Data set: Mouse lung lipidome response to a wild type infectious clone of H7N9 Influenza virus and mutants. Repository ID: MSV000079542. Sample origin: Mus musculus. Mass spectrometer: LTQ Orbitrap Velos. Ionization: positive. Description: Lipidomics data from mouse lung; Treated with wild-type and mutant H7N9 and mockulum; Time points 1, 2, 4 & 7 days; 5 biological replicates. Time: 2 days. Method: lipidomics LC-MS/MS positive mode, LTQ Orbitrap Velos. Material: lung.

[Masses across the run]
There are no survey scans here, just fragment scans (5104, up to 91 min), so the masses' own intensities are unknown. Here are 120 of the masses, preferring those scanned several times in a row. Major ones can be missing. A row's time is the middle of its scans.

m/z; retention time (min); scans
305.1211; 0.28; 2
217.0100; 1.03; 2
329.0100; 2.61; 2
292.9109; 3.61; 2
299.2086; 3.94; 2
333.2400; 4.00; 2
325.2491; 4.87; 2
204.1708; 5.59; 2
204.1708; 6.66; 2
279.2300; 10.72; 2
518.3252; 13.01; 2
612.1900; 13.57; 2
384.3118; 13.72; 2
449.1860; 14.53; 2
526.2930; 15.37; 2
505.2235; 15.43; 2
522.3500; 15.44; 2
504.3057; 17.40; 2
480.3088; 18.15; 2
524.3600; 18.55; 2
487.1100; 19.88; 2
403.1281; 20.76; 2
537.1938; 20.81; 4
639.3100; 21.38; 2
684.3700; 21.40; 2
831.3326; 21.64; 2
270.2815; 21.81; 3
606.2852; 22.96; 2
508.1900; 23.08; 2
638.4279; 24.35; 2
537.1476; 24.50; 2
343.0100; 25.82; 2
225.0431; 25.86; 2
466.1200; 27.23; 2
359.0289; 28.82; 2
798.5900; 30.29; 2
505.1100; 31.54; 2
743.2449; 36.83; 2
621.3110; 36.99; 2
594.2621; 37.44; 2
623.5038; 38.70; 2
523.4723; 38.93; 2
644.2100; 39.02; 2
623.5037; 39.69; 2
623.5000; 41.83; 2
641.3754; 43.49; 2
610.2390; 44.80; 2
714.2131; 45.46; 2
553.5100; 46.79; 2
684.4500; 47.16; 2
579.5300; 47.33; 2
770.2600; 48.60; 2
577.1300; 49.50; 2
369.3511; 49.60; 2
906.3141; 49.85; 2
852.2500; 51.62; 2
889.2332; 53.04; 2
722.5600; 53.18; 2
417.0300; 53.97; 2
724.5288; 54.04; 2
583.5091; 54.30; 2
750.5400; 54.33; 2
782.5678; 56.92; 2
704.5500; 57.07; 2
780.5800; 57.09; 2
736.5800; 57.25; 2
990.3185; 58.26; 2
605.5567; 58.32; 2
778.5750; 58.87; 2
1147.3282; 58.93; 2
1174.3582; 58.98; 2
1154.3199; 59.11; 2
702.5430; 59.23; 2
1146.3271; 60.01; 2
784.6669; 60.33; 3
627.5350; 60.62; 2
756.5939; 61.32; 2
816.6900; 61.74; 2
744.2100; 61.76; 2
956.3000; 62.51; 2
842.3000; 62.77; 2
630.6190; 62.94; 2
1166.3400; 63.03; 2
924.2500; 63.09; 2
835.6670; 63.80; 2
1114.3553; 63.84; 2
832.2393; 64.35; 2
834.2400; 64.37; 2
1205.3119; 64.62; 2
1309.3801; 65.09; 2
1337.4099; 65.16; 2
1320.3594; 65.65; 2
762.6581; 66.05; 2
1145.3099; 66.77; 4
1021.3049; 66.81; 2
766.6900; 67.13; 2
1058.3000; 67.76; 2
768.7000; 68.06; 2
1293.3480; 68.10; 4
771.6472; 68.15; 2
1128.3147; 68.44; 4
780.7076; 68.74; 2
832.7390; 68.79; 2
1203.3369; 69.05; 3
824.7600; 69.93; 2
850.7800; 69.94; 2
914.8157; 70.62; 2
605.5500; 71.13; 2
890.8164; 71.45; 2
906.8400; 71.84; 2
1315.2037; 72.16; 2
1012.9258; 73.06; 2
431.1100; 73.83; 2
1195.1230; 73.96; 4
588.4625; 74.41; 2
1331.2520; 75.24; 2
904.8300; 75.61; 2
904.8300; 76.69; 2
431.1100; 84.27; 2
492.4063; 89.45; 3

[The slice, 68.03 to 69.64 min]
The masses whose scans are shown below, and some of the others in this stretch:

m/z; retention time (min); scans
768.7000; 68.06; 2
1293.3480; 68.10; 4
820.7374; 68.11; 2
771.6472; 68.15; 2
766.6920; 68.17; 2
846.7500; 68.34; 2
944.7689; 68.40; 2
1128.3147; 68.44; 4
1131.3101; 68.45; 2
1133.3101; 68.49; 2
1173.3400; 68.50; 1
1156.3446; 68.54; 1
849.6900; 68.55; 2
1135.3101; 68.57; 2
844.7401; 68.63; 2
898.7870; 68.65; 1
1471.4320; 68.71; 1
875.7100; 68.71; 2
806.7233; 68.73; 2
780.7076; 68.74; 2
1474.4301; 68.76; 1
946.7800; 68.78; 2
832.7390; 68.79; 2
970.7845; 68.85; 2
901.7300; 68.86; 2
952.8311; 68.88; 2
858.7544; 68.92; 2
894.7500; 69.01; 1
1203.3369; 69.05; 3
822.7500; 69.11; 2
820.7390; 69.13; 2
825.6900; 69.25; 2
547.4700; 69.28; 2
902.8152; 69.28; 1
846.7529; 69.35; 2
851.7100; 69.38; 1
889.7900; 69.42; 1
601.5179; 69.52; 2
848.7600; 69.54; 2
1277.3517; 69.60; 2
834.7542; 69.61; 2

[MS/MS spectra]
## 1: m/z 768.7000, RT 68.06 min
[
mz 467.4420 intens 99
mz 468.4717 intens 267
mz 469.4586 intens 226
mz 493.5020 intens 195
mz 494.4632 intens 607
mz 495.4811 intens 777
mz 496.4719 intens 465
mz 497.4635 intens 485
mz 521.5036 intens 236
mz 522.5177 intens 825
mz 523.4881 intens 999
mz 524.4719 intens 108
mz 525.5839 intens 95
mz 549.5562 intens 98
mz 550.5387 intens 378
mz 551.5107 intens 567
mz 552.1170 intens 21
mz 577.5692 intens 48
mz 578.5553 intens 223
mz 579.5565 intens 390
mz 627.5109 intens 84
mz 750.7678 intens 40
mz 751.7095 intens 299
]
Best ion formula, uncertain: C47H92NO6+. What was isolated is the M+2 isotope of that ion.

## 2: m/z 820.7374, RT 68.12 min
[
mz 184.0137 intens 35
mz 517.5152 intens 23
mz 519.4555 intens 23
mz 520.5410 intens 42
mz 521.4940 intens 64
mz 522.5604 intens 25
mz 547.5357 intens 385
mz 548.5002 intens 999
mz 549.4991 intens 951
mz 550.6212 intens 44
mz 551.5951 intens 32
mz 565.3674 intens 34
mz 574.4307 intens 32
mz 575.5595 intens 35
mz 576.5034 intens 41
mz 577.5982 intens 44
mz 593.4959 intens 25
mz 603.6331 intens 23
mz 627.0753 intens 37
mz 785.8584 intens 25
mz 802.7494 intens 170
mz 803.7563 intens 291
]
Best ion formula, uncertain: C51H98NO6+.

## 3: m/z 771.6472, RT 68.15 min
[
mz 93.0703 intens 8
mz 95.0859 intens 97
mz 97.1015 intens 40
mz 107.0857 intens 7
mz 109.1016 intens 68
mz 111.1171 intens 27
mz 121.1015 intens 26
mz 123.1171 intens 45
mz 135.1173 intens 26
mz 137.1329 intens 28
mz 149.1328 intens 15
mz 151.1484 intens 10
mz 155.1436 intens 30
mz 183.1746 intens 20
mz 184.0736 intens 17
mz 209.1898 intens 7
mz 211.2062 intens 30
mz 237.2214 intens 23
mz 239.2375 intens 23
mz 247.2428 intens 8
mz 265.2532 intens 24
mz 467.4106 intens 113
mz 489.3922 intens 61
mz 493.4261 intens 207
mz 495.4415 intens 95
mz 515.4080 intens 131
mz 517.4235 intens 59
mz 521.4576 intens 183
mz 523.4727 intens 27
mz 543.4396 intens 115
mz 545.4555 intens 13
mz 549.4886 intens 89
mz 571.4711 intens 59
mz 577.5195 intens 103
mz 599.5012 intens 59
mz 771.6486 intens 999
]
C47H88NaO6+; most likely C47H88O6 as [M+Na]+. No structure assigned. Estimated probability 0.86. Likely class: Glycerolipids.
Annotated peaks:
95.0859 C7H11+
97.1015 C7H13+
109.1016 C8H13+
111.1171 C8H15+
121.1015 C9H13+
123.1171 C9H15+
135.1173 C10H15+
137.1329 C10H17+
149.1328 C11H17+
151.1484 C11H19+
155.1436 C10H19O+
183.1746 C12H23O+
211.2062 C14H27O+
237.2214 C16H29O+
239.2375 C16H31O+
265.2532 C18H33O+
467.4106 C29H55O4+
489.3922 C29H54NaO4+
493.4261 C31H57O4+
515.4080 C31H56NaO4+
517.4235 C31H58NaO4+
521.4576 C33H61O4+
543.4396 C33H60NaO4+
571.4711 C35H64NaO4+
599.5012 C37H68NaO4+ loss of C10H20O2
771.6486 precursor

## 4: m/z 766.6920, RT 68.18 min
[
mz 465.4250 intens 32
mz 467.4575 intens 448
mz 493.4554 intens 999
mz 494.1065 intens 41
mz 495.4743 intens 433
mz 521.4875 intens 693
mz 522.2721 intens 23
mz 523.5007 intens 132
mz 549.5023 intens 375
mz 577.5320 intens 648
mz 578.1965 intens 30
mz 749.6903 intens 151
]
Comes out with scan 3, and together they fit one molecule, C47H88O6, as [M+Na]+ there and [M+NH4]+ here. So this ion is probably C47H92NO6+.

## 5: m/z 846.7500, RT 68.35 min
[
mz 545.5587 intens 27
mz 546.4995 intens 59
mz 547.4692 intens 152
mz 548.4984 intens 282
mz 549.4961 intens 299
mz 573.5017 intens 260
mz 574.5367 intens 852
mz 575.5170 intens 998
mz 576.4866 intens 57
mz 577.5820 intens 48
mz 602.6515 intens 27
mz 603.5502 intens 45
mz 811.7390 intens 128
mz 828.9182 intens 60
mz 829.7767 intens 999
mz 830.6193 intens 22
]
Best ion formula, uncertain: C53H100NO6+. This scan alone may not settle the call.

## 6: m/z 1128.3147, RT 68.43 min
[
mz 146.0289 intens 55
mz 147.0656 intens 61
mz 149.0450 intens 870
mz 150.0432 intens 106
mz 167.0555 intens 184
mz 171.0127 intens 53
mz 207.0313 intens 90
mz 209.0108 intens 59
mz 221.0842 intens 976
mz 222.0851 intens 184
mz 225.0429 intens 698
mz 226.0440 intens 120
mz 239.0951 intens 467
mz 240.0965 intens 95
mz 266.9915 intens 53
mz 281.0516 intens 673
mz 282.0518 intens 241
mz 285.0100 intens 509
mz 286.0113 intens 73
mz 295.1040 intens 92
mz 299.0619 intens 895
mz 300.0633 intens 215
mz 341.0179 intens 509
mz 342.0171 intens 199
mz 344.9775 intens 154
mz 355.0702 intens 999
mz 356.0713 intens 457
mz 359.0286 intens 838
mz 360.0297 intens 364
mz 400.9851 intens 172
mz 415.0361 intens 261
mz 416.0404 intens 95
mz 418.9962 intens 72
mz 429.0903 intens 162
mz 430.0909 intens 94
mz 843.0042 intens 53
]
Fragments with one fitting formula: 149.0450 C5H9O5+, 147.0656 C6H11O4+. Formula: undetermined. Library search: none.

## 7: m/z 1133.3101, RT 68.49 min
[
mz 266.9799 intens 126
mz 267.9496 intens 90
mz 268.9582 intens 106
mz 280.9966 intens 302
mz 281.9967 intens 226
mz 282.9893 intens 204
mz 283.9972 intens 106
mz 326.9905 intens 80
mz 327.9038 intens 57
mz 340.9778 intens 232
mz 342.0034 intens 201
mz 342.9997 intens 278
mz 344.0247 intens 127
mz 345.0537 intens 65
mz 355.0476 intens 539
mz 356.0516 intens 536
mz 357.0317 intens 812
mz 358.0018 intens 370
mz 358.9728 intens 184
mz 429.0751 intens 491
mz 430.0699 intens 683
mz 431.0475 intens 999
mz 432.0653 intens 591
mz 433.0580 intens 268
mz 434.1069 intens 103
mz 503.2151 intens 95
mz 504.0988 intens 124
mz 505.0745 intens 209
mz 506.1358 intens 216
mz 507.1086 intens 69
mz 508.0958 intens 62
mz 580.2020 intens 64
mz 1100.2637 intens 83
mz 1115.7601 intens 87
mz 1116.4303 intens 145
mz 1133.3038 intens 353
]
Reads as siloxane background ion. This scan alone may not settle the call. Estimated probability 0.93.

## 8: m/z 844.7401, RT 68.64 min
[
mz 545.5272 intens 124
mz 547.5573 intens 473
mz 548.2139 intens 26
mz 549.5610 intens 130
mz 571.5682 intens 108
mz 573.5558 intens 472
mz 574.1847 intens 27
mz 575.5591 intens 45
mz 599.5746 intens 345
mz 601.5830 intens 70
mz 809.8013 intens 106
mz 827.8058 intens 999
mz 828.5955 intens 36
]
The ion is C53H98NO6+. This scan alone may not settle the call.

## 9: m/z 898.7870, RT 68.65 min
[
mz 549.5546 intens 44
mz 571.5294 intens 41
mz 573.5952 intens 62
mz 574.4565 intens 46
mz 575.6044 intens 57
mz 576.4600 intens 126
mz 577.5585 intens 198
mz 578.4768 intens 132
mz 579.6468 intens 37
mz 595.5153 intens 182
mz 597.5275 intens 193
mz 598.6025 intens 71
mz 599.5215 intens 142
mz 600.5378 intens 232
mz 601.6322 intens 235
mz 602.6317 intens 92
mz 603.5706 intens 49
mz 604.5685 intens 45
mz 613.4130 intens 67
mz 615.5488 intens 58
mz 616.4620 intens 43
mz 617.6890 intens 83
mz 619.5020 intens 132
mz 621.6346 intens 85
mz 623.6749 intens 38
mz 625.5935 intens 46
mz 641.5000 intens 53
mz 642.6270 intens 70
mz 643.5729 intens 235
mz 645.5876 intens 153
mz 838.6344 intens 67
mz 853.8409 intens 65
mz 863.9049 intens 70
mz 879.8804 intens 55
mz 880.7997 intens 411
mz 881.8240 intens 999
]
Best ion formula, uncertain: C57H104NO6+.

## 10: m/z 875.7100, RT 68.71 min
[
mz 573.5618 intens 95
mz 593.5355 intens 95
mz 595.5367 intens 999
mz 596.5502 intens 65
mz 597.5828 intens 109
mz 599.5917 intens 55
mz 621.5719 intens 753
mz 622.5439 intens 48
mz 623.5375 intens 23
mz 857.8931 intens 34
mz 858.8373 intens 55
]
The ion is C55H96NaO6+. This scan alone may not settle the call.

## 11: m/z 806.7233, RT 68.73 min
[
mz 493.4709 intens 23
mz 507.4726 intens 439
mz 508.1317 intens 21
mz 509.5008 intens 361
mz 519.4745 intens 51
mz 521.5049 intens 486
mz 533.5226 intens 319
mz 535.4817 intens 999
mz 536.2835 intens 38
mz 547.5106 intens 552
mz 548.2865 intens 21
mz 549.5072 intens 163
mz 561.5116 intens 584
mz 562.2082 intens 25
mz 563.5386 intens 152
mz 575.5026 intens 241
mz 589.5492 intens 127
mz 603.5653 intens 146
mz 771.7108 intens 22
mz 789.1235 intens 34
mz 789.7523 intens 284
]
Best ion formula, uncertain: C50H96NO6+.

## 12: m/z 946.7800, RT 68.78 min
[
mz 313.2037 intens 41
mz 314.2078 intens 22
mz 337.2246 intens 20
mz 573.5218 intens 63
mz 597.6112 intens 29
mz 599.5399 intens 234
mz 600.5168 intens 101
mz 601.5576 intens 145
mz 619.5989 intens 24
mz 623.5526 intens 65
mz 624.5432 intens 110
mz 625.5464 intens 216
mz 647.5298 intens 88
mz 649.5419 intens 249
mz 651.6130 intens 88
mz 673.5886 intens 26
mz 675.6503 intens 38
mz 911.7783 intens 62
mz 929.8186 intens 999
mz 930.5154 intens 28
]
Best ion formula, uncertain: C59H105NNaO6+. This ion alone may not settle the call.

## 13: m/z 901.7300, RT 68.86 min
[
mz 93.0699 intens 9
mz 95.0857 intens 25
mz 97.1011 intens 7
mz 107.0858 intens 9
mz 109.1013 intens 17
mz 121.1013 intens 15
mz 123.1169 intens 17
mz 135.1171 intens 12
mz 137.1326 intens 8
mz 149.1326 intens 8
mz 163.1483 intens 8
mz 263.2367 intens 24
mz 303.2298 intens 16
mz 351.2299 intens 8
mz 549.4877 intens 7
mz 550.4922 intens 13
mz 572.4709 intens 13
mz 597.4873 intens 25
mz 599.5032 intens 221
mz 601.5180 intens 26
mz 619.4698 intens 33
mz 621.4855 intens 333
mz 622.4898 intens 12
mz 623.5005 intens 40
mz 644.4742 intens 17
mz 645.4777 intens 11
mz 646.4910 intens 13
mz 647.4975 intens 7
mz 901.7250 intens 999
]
Best ion formula, uncertain: C57H98NaO6+.
Annotated peaks:
95.0857 C7H11+
109.1013 C8H13+
121.1013 C9H13+
123.1169 C9H15+
263.2367 C18H31O+
303.2298 C18H32NaO2+
619.4698 C39H64NaO4+
621.4855 C39H66NaO4+
623.5005 C39H68NaO4+
901.7250 precursor

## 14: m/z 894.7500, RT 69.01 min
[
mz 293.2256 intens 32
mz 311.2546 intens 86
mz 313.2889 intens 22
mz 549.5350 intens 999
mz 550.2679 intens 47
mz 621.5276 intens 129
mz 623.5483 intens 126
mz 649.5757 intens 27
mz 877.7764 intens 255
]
Best ion formula, uncertain: C55H101NNaO6+. This ion alone may not settle the call.

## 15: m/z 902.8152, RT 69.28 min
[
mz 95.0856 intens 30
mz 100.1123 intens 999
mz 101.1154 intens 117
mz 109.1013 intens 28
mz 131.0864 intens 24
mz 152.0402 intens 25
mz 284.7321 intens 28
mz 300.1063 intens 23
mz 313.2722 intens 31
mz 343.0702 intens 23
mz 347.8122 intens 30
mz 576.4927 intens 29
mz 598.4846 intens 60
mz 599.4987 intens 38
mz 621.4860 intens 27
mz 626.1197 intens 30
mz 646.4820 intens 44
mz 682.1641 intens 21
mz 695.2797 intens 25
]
Best ion formula, uncertain: C57H108NO6+. Estimated probability 0.78.

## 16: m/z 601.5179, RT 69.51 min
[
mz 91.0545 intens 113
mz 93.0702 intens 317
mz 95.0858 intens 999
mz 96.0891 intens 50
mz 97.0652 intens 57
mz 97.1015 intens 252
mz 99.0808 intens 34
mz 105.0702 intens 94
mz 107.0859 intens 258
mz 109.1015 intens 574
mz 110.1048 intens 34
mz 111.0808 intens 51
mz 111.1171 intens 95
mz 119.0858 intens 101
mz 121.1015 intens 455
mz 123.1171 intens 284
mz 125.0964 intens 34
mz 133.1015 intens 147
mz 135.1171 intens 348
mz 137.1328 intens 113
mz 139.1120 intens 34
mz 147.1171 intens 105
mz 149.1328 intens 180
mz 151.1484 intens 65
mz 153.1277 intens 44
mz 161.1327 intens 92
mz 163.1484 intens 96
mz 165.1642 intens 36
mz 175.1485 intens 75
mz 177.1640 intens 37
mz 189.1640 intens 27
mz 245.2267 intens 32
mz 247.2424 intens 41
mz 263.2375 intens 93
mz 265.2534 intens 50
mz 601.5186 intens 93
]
C39H69O4+; most likely C39H70O5 as [M+H-H2O]+. No structure assigned. Estimated probability 0.84.
Annotated peaks:
91.0545 C7H7+
93.0702 C7H9+
95.0858 C7H11+
97.0652 C6H9O+
97.1015 C7H13+
105.0702 C8H9+
107.0859 C8H11+
109.1015 C8H13+
111.0808 C7H11O+
111.1171 C8H15+
119.0858 C9H11+
121.1015 C9H13+
123.1171 C9H15+
133.1015 C10H13+
135.1171 C10H15+
137.1328 C10H17+
147.1171 C11H15+
149.1328 C11H17+
151.1484 C11H19+
153.1277 C10H17O+
161.1327 C12H17+
163.1484 C12H19+
175.1485 C13H19+
247.2424 C18H31+
263.2375 C18H31O+
265.2534 C18H33O+
601.5186 precursor

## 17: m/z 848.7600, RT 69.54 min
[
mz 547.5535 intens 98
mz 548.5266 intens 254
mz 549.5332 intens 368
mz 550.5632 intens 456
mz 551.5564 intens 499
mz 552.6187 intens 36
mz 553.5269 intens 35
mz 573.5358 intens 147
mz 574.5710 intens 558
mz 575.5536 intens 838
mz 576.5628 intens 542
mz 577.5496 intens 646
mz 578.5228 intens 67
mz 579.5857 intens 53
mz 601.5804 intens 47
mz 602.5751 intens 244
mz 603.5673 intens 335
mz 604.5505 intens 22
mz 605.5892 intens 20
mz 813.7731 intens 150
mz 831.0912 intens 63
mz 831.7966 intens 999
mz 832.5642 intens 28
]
Best ion formula, uncertain: C53H100NO6+. What was isolated is the M+2 isotope of that ion.

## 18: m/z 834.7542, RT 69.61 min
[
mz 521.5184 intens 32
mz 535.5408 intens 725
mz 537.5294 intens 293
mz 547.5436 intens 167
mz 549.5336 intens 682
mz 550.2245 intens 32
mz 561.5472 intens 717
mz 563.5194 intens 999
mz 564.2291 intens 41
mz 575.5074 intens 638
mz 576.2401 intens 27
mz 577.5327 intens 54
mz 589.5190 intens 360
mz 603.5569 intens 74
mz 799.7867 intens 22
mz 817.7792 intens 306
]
The ion is C52H100NO6+.

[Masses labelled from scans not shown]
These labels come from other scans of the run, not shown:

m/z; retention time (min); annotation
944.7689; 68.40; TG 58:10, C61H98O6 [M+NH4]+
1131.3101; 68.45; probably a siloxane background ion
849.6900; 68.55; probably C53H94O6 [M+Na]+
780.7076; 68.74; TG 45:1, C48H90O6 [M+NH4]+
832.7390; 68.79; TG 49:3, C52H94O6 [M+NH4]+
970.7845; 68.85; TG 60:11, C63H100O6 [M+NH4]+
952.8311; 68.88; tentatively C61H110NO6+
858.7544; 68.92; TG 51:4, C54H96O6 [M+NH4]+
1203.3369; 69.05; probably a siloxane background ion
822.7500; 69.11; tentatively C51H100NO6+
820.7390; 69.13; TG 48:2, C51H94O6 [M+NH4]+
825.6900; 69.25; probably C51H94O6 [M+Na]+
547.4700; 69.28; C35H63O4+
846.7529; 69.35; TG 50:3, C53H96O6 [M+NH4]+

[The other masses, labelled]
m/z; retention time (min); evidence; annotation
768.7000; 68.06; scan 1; perhaps an isotope peak of C47H92NO6+
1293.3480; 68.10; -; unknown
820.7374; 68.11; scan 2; tentatively C51H98NO6+
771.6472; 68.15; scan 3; probably C47H88O6 [M+Na]+
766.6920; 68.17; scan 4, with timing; probably [M+NH4]+ of the molecule that gives 771.6472 (C47H88O6)
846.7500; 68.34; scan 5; tentatively C53H100NO6+
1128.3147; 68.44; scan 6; unknown
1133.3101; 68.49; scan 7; probably a siloxane background ion
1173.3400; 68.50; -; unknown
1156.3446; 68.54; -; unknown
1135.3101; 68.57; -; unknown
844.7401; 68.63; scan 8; probably C53H98NO6+
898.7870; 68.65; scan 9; tentatively C57H104NO6+
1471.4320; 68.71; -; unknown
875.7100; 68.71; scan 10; probably C55H96NaO6+
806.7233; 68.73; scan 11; tentatively C50H96NO6+
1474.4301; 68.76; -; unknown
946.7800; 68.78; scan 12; tentatively C59H105NNaO6+
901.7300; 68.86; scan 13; tentatively C57H98NaO6+
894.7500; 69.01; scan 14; tentatively C55H101NNaO6+
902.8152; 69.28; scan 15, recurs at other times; tentatively C57H108NO6+ (perhaps background, or a peak's tail)
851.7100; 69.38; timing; probably [M+Na]+ of the molecule that gives 846.7529 (TG 50:3)
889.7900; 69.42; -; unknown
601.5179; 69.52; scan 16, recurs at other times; probably C39H70O5 [M+H-H2O]+ (perhaps background, or a peak's tail)
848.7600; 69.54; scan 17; perhaps an isotope peak of C53H100NO6+
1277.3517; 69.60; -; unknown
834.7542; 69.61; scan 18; probably C52H100NO6+

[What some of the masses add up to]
- At 68.15 min, 2 masses probably come from one molecule, C47H88O6: 771.6472 [M+Na]+ and 766.6920 [M+NH4]+.
- At 69.35 min, 2 masses probably come from one molecule, TG 50:3 (C53H96O6): 846.7529 [M+NH4]+ and 851.7100 [M+Na]+.